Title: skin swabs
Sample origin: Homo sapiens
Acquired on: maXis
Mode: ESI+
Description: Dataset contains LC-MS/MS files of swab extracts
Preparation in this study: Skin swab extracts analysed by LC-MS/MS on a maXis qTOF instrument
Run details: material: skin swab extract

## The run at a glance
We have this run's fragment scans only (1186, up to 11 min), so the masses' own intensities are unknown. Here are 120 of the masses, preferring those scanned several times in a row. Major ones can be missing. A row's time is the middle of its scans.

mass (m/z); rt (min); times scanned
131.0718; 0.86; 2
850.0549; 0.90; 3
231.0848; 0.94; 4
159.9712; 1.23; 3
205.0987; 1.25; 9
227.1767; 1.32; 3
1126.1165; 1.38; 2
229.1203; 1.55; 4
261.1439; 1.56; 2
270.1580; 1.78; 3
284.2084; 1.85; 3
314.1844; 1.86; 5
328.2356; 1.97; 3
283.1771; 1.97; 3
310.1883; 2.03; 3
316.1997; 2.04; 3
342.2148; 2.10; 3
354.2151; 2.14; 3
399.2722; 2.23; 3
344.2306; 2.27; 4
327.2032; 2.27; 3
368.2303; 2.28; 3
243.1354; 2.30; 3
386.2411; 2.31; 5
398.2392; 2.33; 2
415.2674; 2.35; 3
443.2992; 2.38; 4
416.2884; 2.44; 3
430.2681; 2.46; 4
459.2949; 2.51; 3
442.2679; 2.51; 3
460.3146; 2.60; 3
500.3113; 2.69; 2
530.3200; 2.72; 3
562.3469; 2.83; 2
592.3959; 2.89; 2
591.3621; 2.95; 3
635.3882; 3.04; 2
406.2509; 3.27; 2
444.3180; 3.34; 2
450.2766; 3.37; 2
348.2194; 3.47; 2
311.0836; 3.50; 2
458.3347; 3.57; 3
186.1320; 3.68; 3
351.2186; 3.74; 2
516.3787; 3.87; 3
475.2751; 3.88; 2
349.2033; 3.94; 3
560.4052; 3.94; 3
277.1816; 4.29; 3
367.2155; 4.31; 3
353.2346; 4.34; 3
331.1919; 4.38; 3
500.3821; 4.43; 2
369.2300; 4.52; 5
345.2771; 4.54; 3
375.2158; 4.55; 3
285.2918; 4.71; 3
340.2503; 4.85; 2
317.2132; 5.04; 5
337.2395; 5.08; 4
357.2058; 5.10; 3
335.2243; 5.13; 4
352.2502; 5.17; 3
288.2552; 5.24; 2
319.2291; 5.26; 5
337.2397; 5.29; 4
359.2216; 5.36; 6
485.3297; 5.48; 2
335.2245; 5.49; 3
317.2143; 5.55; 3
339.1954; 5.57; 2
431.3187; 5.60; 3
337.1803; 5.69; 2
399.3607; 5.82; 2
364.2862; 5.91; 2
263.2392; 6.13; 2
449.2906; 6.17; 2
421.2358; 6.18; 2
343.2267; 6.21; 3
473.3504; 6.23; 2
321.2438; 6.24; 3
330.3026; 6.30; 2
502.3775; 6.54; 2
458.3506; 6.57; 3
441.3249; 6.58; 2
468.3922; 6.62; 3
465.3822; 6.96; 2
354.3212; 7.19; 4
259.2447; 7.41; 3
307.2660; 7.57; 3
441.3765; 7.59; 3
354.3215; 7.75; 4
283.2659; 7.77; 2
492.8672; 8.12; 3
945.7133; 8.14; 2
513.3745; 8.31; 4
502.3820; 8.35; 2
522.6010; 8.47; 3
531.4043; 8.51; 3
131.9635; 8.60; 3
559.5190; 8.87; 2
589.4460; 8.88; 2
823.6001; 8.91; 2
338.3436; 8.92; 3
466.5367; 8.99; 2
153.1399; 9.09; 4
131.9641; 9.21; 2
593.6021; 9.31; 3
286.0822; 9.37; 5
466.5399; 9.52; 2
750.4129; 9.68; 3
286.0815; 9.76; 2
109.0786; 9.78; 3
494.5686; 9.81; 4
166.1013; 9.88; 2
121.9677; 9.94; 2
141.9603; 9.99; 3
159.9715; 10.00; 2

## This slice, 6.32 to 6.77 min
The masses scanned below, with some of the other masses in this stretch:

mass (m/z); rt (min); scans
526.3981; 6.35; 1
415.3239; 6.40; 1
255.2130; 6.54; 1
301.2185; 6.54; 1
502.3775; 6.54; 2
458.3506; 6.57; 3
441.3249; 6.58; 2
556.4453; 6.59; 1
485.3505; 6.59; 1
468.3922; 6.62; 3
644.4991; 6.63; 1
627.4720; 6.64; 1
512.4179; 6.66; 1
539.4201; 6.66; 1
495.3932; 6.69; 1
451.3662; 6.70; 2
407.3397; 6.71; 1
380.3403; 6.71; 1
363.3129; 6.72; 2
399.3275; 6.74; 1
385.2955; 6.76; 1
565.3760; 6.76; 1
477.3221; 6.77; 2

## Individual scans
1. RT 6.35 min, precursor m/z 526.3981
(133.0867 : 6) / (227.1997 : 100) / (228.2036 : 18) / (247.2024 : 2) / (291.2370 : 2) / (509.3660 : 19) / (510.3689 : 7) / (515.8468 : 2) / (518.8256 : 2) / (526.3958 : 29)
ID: [M+NH4]+ of C26H52O9; probably CCCCCCCCCCCC(=O)OCCOCCOCCOCCOCCOCCOCCO or a near isomer. Class: Fatty Acyls.
Peak formulas, by exact mass: 133.0867: C6H13O3+ | 227.1997: C14H27O2+ | 509.3660: C26H53O9+ loss of NH3 | 526.3958: precursor

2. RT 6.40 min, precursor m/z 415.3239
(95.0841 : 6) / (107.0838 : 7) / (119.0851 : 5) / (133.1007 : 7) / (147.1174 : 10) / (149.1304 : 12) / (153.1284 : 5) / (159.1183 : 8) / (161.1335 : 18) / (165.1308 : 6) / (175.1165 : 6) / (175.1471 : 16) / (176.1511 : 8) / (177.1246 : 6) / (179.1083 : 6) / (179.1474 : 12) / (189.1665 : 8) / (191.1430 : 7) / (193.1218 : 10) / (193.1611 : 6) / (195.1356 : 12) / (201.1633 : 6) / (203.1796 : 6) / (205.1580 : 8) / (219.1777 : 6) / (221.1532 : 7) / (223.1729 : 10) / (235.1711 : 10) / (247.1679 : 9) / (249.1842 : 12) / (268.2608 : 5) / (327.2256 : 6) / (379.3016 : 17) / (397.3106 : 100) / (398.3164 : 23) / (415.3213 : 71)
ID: Best ion formula, uncertain: C27H43O3+.
Peak formulas, by exact mass: 95.0841: C7H11+ | 107.0838: C8H11+ | 119.0851: C9H11+ | 133.1007: C10H13+ | 147.1174: C11H15+ | 149.1304: C11H17+ | 153.1284: C10H17O+ | 159.1183: C12H15+ | 161.1335: C12H17+ | 175.1471: C13H19+ | 179.1083: C11H15O2+ | 191.1430: C13H19O+ | 193.1218: C12H17O2+ | 195.1356: C12H19O2+ | 201.1633: C15H21+ | 203.1796: C15H23+ | 205.1580: C14H21O+ | 221.1532: C14H21O2+ | 235.1711: C15H23O2+ | 247.1679: C16H23O2+ | 249.1842: C16H25O2+ | 379.3016: C27H39O+ loss of 2 H2O | 397.3106: C27H41O2+ loss of H2O | 415.3213: precursor

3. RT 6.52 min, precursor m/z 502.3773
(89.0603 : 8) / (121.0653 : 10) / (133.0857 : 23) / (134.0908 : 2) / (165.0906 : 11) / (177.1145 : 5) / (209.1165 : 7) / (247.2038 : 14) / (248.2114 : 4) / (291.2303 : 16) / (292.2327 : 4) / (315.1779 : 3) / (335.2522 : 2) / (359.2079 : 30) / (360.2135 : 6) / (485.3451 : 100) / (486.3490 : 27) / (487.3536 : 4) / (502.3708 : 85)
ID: Likely formula C27H48O7 ([M+NH4]+, ion C27H52NO7+). Class: Benzene and substituted derivatives.
Peak formulas, by exact mass: 121.0653: C8H9O+ | 165.0906: C10H13O2+ | 209.1165: C12H17O3+ | 247.2038: C17H27O+ | 359.2079: C18H31O7+ | 485.3451: C27H49O7+ loss of NH3 | 502.3708: precursor
Ranked candidates for C27H48O7 [M+NH4]+: CCCCCCC(C)(C)c1ccc(OCCOCCOCCOCCOCCOCCO)cc1, p=0.50 | something else, p=0.50

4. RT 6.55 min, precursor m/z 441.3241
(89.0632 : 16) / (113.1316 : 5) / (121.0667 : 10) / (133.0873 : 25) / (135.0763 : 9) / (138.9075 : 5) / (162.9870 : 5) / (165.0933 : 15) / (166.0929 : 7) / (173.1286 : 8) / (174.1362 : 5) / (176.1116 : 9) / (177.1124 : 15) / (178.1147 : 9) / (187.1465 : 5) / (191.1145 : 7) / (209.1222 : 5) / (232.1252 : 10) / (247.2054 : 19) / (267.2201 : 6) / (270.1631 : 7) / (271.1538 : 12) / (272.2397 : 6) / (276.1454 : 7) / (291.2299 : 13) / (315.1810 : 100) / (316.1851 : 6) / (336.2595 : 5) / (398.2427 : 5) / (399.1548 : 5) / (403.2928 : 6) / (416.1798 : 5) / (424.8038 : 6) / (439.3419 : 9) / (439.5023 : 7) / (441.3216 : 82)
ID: Likely formula C25H44O6 ([M+H]+, ion C25H45O6+). This scan alone may not settle the call.
Peak formulas, by exact mass: 113.1316: C8H17+ | 187.1465: C14H19+ | 247.2054: C17H27O+ | 271.1538: C14H23O5+ | 291.2299: C19H31O2+ | 315.1810: C16H27O6+ | 441.3216: precursor
Ranked candidates for C25H44O6 [M+H]+: CCCCCCC(C)(C)c1ccc(OCCOCCOCCOCCOCCO)cc1, p=0.28 | CCCCCCCCCc1ccc(OCCOCCOCCOCCOCCO)cc1, p=0.15 | something else, p=0.57

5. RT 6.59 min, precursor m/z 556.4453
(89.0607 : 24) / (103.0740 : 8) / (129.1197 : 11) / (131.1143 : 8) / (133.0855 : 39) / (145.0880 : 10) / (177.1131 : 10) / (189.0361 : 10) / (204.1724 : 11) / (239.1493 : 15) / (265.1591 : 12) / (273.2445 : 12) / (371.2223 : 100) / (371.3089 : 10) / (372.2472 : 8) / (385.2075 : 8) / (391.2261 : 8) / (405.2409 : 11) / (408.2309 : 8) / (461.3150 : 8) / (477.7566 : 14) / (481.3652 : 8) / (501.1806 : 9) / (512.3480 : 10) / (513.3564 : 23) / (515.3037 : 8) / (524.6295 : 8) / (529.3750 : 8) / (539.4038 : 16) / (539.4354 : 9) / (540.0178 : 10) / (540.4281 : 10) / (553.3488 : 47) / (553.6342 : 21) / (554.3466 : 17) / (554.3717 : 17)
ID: Best ion formula, uncertain: C28H62NO9+. This scan alone may not settle the call.

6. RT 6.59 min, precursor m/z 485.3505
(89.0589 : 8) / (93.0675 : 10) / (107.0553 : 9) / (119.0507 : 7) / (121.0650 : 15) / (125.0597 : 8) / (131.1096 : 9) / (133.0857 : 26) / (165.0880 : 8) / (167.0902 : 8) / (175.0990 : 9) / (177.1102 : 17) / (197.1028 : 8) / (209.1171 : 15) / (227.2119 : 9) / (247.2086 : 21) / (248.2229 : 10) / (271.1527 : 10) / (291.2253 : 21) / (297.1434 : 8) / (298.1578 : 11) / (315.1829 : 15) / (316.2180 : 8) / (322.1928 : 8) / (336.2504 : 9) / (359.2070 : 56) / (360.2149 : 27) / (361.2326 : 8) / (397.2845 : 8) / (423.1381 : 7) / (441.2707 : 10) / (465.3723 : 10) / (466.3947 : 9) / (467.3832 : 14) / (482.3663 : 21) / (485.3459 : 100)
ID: Elutes with scan 3, and the two masses fit one molecule, C27H48O7, as [M+NH4]+ there and [M+H]+ here. The ion is then C27H49O7+.

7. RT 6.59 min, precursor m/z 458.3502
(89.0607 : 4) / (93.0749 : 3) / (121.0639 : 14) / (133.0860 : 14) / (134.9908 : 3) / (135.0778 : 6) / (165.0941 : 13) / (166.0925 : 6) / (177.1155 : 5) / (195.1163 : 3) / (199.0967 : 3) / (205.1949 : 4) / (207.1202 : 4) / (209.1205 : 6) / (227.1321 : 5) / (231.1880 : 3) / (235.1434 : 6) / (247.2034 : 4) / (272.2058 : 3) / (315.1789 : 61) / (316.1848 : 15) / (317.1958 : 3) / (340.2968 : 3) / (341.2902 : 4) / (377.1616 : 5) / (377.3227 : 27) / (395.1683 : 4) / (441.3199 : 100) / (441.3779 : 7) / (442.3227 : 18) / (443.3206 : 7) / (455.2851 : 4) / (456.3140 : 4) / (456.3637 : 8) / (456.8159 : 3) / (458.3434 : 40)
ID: Elutes with scan 4, and the two masses fit one molecule, C25H44O6, as [M+H]+ there and [M+NH4]+ here. [M+NH4]+ of C25H44O6; a weak lead is CCCCCCC(C)(C)c1ccc(OCCOCCOCCOCCOCCO)cc1 or something close to it. Class: Benzene and substituted derivatives.
Peak formulas, by exact mass: 121.0639: C8H9O+ | 315.1789: C16H27O6+ | 377.3227: C21H45O5+ loss of C4H3NO | 441.3199: C25H45O6+ loss of NH3 | 458.3434: precursor
Ranked candidates for C25H44O6 [M+NH4]+: CCCCCCC(C)(C)c1ccc(OCCOCCOCCOCCOCCO)cc1, p=0.42 | CCCCCCCCCc1ccc(OCCOCCOCCOCCOCCO)cc1, p=0.06 | CCCCCC(C)(CC)c1ccc(OCCOCCOCCOCCOCCO)cc1, p=0.04 | something else, p=0.48

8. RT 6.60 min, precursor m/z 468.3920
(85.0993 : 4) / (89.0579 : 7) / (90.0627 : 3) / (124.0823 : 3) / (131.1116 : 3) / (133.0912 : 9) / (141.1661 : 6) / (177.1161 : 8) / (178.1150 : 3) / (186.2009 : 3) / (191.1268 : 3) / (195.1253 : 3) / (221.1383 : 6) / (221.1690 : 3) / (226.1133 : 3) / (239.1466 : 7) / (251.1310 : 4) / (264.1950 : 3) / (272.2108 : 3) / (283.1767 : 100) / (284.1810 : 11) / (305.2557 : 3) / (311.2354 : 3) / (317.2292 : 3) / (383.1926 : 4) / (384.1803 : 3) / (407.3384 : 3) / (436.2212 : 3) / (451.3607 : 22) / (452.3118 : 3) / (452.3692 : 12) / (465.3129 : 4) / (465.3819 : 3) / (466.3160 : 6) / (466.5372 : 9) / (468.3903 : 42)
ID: Likely formula C24H50O7 ([M+NH4]+, ion C24H54NO7+). This scan alone may not settle the call.
Peak formulas, by exact mass: 239.1466: C10H23O6+ | 283.1767: C12H27O7+ | 451.3607: C24H51O7+ loss of NH3 | 468.3903: precursor
Ranked candidates for C24H50O7 [M+NH4]+: Hexaethylene glycol monododecyl ether, CCCCCCCCCCCCOCCOCCOCCOCCOCCOCCO, p=0.41 | CCCCCCCCCCC(C)OCCOCCOCCOCCOCCOCCO (in silico), p=0.04 | CCCCCCCC(CCCC)OCCOCCOCCOCCOCCOCCO, p=0.03 | something else, p=0.52

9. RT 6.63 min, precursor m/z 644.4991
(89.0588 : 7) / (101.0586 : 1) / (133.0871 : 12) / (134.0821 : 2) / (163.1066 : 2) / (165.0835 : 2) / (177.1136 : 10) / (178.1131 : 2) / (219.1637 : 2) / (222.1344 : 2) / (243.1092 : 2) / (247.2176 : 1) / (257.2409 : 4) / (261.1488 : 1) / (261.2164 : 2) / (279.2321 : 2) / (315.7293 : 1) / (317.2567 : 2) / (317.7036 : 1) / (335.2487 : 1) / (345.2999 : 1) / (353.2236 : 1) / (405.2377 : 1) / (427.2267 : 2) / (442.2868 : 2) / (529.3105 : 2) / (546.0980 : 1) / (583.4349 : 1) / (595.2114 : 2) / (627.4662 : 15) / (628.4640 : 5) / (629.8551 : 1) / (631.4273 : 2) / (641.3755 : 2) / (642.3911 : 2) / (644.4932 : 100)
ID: Best ion formula, uncertain: C32H70NO11+. This scan alone may not settle the call.
Peak formulas, by exact mass: 89.0588: C4H9O2+ | 101.0586: C5H9O2+ | 133.0871: C6H13O3+ | 177.1136: C8H17O4+ | 222.1344: C9H20NO5+ | 261.1488: C16H21O3+ | 279.2321: C18H31O2+ | 345.2999: C20H41O4+ | 583.4349: C30H63O10+ loss of C2H7NO | 627.4662: C32H67O11+ loss of NH3 | 628.4640: C31H66NO11+ loss of CH4 | 644.4932: precursor

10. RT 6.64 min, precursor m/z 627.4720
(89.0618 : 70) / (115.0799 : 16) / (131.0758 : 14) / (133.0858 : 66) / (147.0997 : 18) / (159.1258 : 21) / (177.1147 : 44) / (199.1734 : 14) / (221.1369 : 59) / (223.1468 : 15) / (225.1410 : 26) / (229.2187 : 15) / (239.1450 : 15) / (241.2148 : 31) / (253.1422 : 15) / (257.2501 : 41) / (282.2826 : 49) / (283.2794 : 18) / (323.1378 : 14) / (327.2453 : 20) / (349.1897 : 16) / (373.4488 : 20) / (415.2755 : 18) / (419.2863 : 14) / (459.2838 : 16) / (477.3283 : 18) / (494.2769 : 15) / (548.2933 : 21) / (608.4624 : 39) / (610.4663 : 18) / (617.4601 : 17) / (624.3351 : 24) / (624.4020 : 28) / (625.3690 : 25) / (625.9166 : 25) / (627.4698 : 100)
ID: Best ion formula, uncertain: C32H67O11+. This scan alone may not settle the call. Much of the strong signal is not assigned to this ion.

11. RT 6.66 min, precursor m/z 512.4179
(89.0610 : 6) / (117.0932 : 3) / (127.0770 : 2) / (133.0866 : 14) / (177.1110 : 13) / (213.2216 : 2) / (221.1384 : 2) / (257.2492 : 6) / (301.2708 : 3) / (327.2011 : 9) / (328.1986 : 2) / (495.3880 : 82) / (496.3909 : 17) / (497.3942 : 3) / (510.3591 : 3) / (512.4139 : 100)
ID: [M+NH4]+ of C26H54O8; a weak lead is Dodecylheptaglycol, CCCCCCCCCCCCOCCOCCOCCOCCOCCOCCOCCO or something close to it. Class: Organooxygen compounds.
Peak formulas, by exact mass: 89.0610: C4H9O2+ | 133.0866: C6H13O3+ | 177.1110: C8H17O4+ | 257.2492: C16H33O2+ | 327.2011: C14H31O8+ | 495.3880: C26H55O8+ loss of NH3 | 512.4139: precursor

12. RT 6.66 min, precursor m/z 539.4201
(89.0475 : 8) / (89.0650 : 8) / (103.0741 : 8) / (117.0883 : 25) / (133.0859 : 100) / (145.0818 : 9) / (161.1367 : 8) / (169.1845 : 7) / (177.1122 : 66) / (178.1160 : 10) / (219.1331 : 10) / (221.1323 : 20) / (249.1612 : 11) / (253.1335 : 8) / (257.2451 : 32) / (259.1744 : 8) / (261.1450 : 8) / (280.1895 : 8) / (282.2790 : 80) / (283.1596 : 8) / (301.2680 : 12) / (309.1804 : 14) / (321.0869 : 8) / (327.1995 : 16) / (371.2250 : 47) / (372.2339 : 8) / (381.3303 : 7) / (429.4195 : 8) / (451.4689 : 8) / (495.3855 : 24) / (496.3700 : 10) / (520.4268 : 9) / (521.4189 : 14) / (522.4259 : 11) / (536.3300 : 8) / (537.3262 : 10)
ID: Likely formula C28H58O9 ([M+H]+, ion C28H59O9+). This scan alone may not settle the call.
Peak formulas, by exact mass: 103.0741: C5H11O2+ | 133.0859: C6H13O3+ | 177.1122: C8H17O4+ | 221.1323: C17H17+ | 249.1612: C19H21+ | 257.2451: C16H33O2+ | 327.1995: C14H31O8+ | 371.2250: C16H35O9+ | 495.3855: C26H55O8+ loss of C2H4O
Ranked candidates for C28H58O9 [M+H]+: Octaethylene glycol monododecyl ether, CCCCCCCCCCCCOCCOCCOCCOCCOCCOCCOCCOCCO, p=0.39 | CCCCCCCCCCCCC(O)COCCOCCOCCOCCOCCOCCOCCO, p=0.06 | CCCCCCOCCOCCOCCOCCOCCOCCOCCOCCOCCCCCC, p=0.05 | CCCCCCCOCCOCCOCCOCCOCCOCCOCCOCCOCCCCC, p=0.03 | something else, p=0.47

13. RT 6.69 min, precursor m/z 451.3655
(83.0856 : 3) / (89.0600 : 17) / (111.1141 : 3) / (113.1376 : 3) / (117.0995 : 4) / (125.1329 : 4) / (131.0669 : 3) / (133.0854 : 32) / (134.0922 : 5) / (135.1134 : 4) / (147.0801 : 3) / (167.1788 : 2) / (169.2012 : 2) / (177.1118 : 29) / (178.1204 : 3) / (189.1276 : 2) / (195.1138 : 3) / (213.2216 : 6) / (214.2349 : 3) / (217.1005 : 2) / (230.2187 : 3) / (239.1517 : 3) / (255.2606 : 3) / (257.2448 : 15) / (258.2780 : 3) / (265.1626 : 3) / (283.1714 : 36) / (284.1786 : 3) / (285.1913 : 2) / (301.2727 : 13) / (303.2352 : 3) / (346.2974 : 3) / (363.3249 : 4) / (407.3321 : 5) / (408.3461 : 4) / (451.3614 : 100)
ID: Best ion formula, uncertain: C24H51O7+.
Peak formulas, by exact mass: 83.0856: C6H11+ | 125.1329: C9H17+ | 147.0801: C10H11O+ | 167.1788: C12H23+ | 189.1276: C13H17O+ | 213.2216: C14H29O+ | 257.2448: C16H33O2+ | 265.1626: C12H25O6+ | 283.1714: C12H27O7+ | 301.2727: C18H37O3+ | 407.3321: C22H47O6+ loss of C2H4O | 451.3614: precursor
Ranked candidates for C24H50O7 [M+H]+: Hexaethylene glycol monododecyl ether, CCCCCCCCCCCCOCCOCCOCCOCCOCCOCCO, p=0.38 | CCCCCCCCOCCOCCOCCOCCOCCOCCCCCCO, p=0.04 | CCCCCCCCCCCCC(O)COCCOCCOCCOCCOCCO, p=0.03 | CCCCCCOCCOCCOCCOCCOCCOCCOCCCCCC, p=0.03 | something else, p=0.52

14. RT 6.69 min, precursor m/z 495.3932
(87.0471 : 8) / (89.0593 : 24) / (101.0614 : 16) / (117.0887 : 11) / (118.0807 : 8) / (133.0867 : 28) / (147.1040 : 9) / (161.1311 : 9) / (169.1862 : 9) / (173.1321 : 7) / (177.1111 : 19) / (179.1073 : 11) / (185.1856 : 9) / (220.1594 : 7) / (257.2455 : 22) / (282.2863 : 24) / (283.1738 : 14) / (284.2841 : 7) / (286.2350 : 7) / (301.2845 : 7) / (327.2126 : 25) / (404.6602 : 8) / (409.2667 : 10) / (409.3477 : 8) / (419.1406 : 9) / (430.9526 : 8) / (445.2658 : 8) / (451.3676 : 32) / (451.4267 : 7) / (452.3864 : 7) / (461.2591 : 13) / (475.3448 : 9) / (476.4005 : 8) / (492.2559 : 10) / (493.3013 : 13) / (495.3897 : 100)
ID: Elutes with scan 11, and the two masses fit one molecule, C26H54O8, as [M+NH4]+ there and [M+H]+ here. That would make the ion C26H55O8+.

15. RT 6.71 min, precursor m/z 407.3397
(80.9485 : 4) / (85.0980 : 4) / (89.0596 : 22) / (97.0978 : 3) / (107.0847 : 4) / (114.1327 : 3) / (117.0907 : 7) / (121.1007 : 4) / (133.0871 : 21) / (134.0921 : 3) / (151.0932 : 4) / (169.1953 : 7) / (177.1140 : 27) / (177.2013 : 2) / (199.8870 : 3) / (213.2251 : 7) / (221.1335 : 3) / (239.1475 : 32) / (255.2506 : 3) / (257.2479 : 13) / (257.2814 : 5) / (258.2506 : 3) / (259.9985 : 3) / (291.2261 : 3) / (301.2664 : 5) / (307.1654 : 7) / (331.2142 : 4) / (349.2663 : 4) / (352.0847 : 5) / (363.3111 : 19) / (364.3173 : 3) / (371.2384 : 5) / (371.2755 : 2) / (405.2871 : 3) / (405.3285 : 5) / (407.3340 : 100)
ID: [M+H]+ of C22H46O6; a weak lead is Laureth-5, CCCCCCCCCCCCOCCOCCOCCOCCOCCO or something close to it. Class: Organooxygen compounds.
Peak formulas, by exact mass: 107.0847: C8H11+ | 117.0907: C6H13O2+ | 121.1007: C9H13+ | 169.1953: C12H25+ | 239.1475: C10H23O6+ | 257.2479: C16H33O2+ | 257.2814: C17H37O+ | 363.3111: C20H43O5+ loss of C2H4O | 407.3340: precursor

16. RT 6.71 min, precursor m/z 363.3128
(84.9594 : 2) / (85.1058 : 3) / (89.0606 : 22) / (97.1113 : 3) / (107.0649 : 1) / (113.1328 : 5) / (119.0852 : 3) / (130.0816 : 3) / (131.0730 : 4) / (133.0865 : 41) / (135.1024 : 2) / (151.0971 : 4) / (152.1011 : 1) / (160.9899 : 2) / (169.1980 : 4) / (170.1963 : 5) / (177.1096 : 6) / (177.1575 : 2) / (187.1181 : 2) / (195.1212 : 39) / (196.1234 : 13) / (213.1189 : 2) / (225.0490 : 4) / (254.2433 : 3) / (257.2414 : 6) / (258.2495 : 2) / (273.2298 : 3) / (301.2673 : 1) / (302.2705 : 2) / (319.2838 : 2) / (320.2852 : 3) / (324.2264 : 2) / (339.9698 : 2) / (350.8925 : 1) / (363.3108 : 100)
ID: [M+H]+ of C20H42O5; a weak lead is 3,6,9,12-Tetraoxatetracosan-1-ol, CCCCCCCCCCCCOCCOCCOCCOCCO or something close to it. Class: Organooxygen compounds.
Peak formulas, by exact mass: 113.1328: C8H17+ | 119.0852: C9H11+ | 135.1024: C6H15O3+ | 151.0971: C6H15O4+ | 195.1212: C8H19O5+ | 319.2838: C18H39O4+ loss of C2H4O | 363.3108: precursor
Ranked candidates for C20H42O5 [M+H]+: 3,6,9,12-Tetraoxatetracosan-1-ol, CCCCCCCCCCCCOCCOCCOCCOCCO, p=0.39 | something else, p=0.61

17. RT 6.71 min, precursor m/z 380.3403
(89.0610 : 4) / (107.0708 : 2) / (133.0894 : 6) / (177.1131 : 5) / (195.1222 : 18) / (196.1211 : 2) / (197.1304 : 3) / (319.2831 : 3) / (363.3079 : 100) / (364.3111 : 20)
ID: Comes out with scan 16, and together they fit one molecule, C20H42O5, as [M+H]+ there and [M+NH4]+ here. [M+NH4]+ of C20H42O5; probably 3,6,9,12-Tetraoxatetracosan-1-ol, CCCCCCCCCCCCOCCOCCOCCOCCO or a near isomer. Class: Organooxygen compounds.
Peak formulas, by exact mass: 195.1222: C8H19O5+ | 363.3079: C20H43O5+ loss of NH3

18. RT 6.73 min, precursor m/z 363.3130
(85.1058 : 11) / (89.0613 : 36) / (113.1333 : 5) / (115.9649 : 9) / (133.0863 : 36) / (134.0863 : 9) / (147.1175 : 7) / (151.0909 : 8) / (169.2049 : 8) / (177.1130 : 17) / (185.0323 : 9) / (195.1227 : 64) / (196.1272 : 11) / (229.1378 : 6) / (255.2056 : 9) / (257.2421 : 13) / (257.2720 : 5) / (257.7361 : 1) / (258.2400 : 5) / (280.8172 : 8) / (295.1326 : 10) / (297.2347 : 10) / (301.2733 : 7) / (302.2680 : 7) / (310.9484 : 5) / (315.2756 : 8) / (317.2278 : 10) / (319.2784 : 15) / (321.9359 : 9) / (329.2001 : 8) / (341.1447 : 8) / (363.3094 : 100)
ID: Elutes with scan 17, and the two masses fit one molecule, C20H42O5, as [M+NH4]+ there and [M+H]+ here. [M+H]+ of C20H42O5; a weak lead is 3,6,9,12-Tetraoxatetracosan-1-ol, CCCCCCCCCCCCOCCOCCOCCOCCO or something close to it.

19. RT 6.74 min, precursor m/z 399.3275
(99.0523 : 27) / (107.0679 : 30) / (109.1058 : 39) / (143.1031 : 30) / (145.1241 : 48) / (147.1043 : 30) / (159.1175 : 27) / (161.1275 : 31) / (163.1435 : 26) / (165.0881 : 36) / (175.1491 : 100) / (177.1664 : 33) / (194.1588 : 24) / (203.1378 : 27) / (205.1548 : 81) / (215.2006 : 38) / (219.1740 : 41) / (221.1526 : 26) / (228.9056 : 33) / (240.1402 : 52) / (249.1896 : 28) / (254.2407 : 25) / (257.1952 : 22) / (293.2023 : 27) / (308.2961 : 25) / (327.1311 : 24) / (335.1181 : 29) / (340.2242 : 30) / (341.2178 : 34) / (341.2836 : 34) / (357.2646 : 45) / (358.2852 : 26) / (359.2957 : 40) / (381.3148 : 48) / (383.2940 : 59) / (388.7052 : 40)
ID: Best ion formula, uncertain: C27H43O2+.

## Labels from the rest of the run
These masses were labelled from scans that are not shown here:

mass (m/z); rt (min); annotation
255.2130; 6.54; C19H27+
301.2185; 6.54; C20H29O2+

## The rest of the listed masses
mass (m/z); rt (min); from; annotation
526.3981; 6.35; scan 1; likely CCCCCCCCCCCC(=O)OCCOCCOCCOCCOCCOCCOCCO or an isomer, C26H52O9 [M+NH4]+, usually a lab contaminant
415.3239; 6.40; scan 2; tentatively C27H43O3+
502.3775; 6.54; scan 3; probably C27H48O7 [M+NH4]+
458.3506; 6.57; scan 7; tentatively CCCCCCC(C)(C)c1ccc(OCCOCCOCCOCCOCCO)cc1 or an isomer, C25H44O6 [M+NH4]+, usually a lab contaminant
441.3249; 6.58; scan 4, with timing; probably [M+H]+ of the molecule that gives 458.3506 (tentatively CCCCCCC(C)(C)c1ccc(OCCOCCOCCOCCOCCO)cc1 or an isomer), usually a lab contaminant
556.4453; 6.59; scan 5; tentatively C28H62NO9+
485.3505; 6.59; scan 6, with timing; probably [M+H]+ of the molecule that gives 502.3775 (C27H48O7)
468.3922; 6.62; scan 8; probably C24H50O7 [M+NH4]+
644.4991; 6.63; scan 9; tentatively C32H70NO11+
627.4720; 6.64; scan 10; tentatively C32H67O11+ (the spectrum may be mixed)
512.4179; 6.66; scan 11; tentatively Dodecylheptaglycol or an isomer, C26H54O8 [M+NH4]+, usually a lab contaminant
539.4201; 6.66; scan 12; probably C28H58O9 [M+H]+, in a PEG-type series, so probably a contaminant
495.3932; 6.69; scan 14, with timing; probably [M+H]+ of the molecule that gives 512.4179 (tentatively Dodecylheptaglycol or an isomer), usually a lab contaminant
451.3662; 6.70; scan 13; tentatively C24H51O7+, in a PEG-type series, so probably a contaminant
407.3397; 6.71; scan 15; tentatively Laureth-5 or an isomer, C22H46O6 [M+H]+, usually a lab contaminant
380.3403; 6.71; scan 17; likely 3,6,9,12-Tetraoxatetracosan-1-ol or an isomer, C20H42O5 [M+NH4]+, usually a lab contaminant
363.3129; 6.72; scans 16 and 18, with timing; probably [M+H]+ of the molecule that gives 380.3403 (likely 3,6,9,12-Tetraoxatetracosan-1-ol or an isomer), usually a lab contaminant
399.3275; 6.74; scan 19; tentatively C27H43O2+
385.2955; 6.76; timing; probably [M+Na]+ of the molecule that gives 380.3403 (likely 3,6,9,12-Tetraoxatetracosan-1-ol or an isomer), usually a lab contaminant
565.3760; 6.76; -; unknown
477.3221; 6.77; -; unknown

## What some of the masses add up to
- At 6.54 min, 2 masses probably come from one molecule, C27H48O7: 502.3775 [M+NH4]+ and 485.3505 [M+H]+.
- At 6.57 min, 2 masses probably come from one molecule, tentatively CCCCCCC(C)(C)c1ccc(OCCOCCOCCOCCOCCO)cc1 or an isomer (C25H44O6), usually a lab contaminant: 458.3506 [M+NH4]+ and 441.3249 [M+H]+.
- At 6.66 min, 2 masses probably come from one molecule, tentatively Dodecylheptaglycol or an isomer (C26H54O8), usually a lab contaminant: 512.4179 [M+NH4]+ and 495.3932 [M+H]+.
- At 6.71 min, 3 masses probably come from one molecule, likely 3,6,9,12-Tetraoxatetracosan-1-ol or an isomer (C20H42O5), usually a lab contaminant: 380.3403 [M+NH4]+, 363.3129 [M+H]+ and 385.2955 [M+Na]+.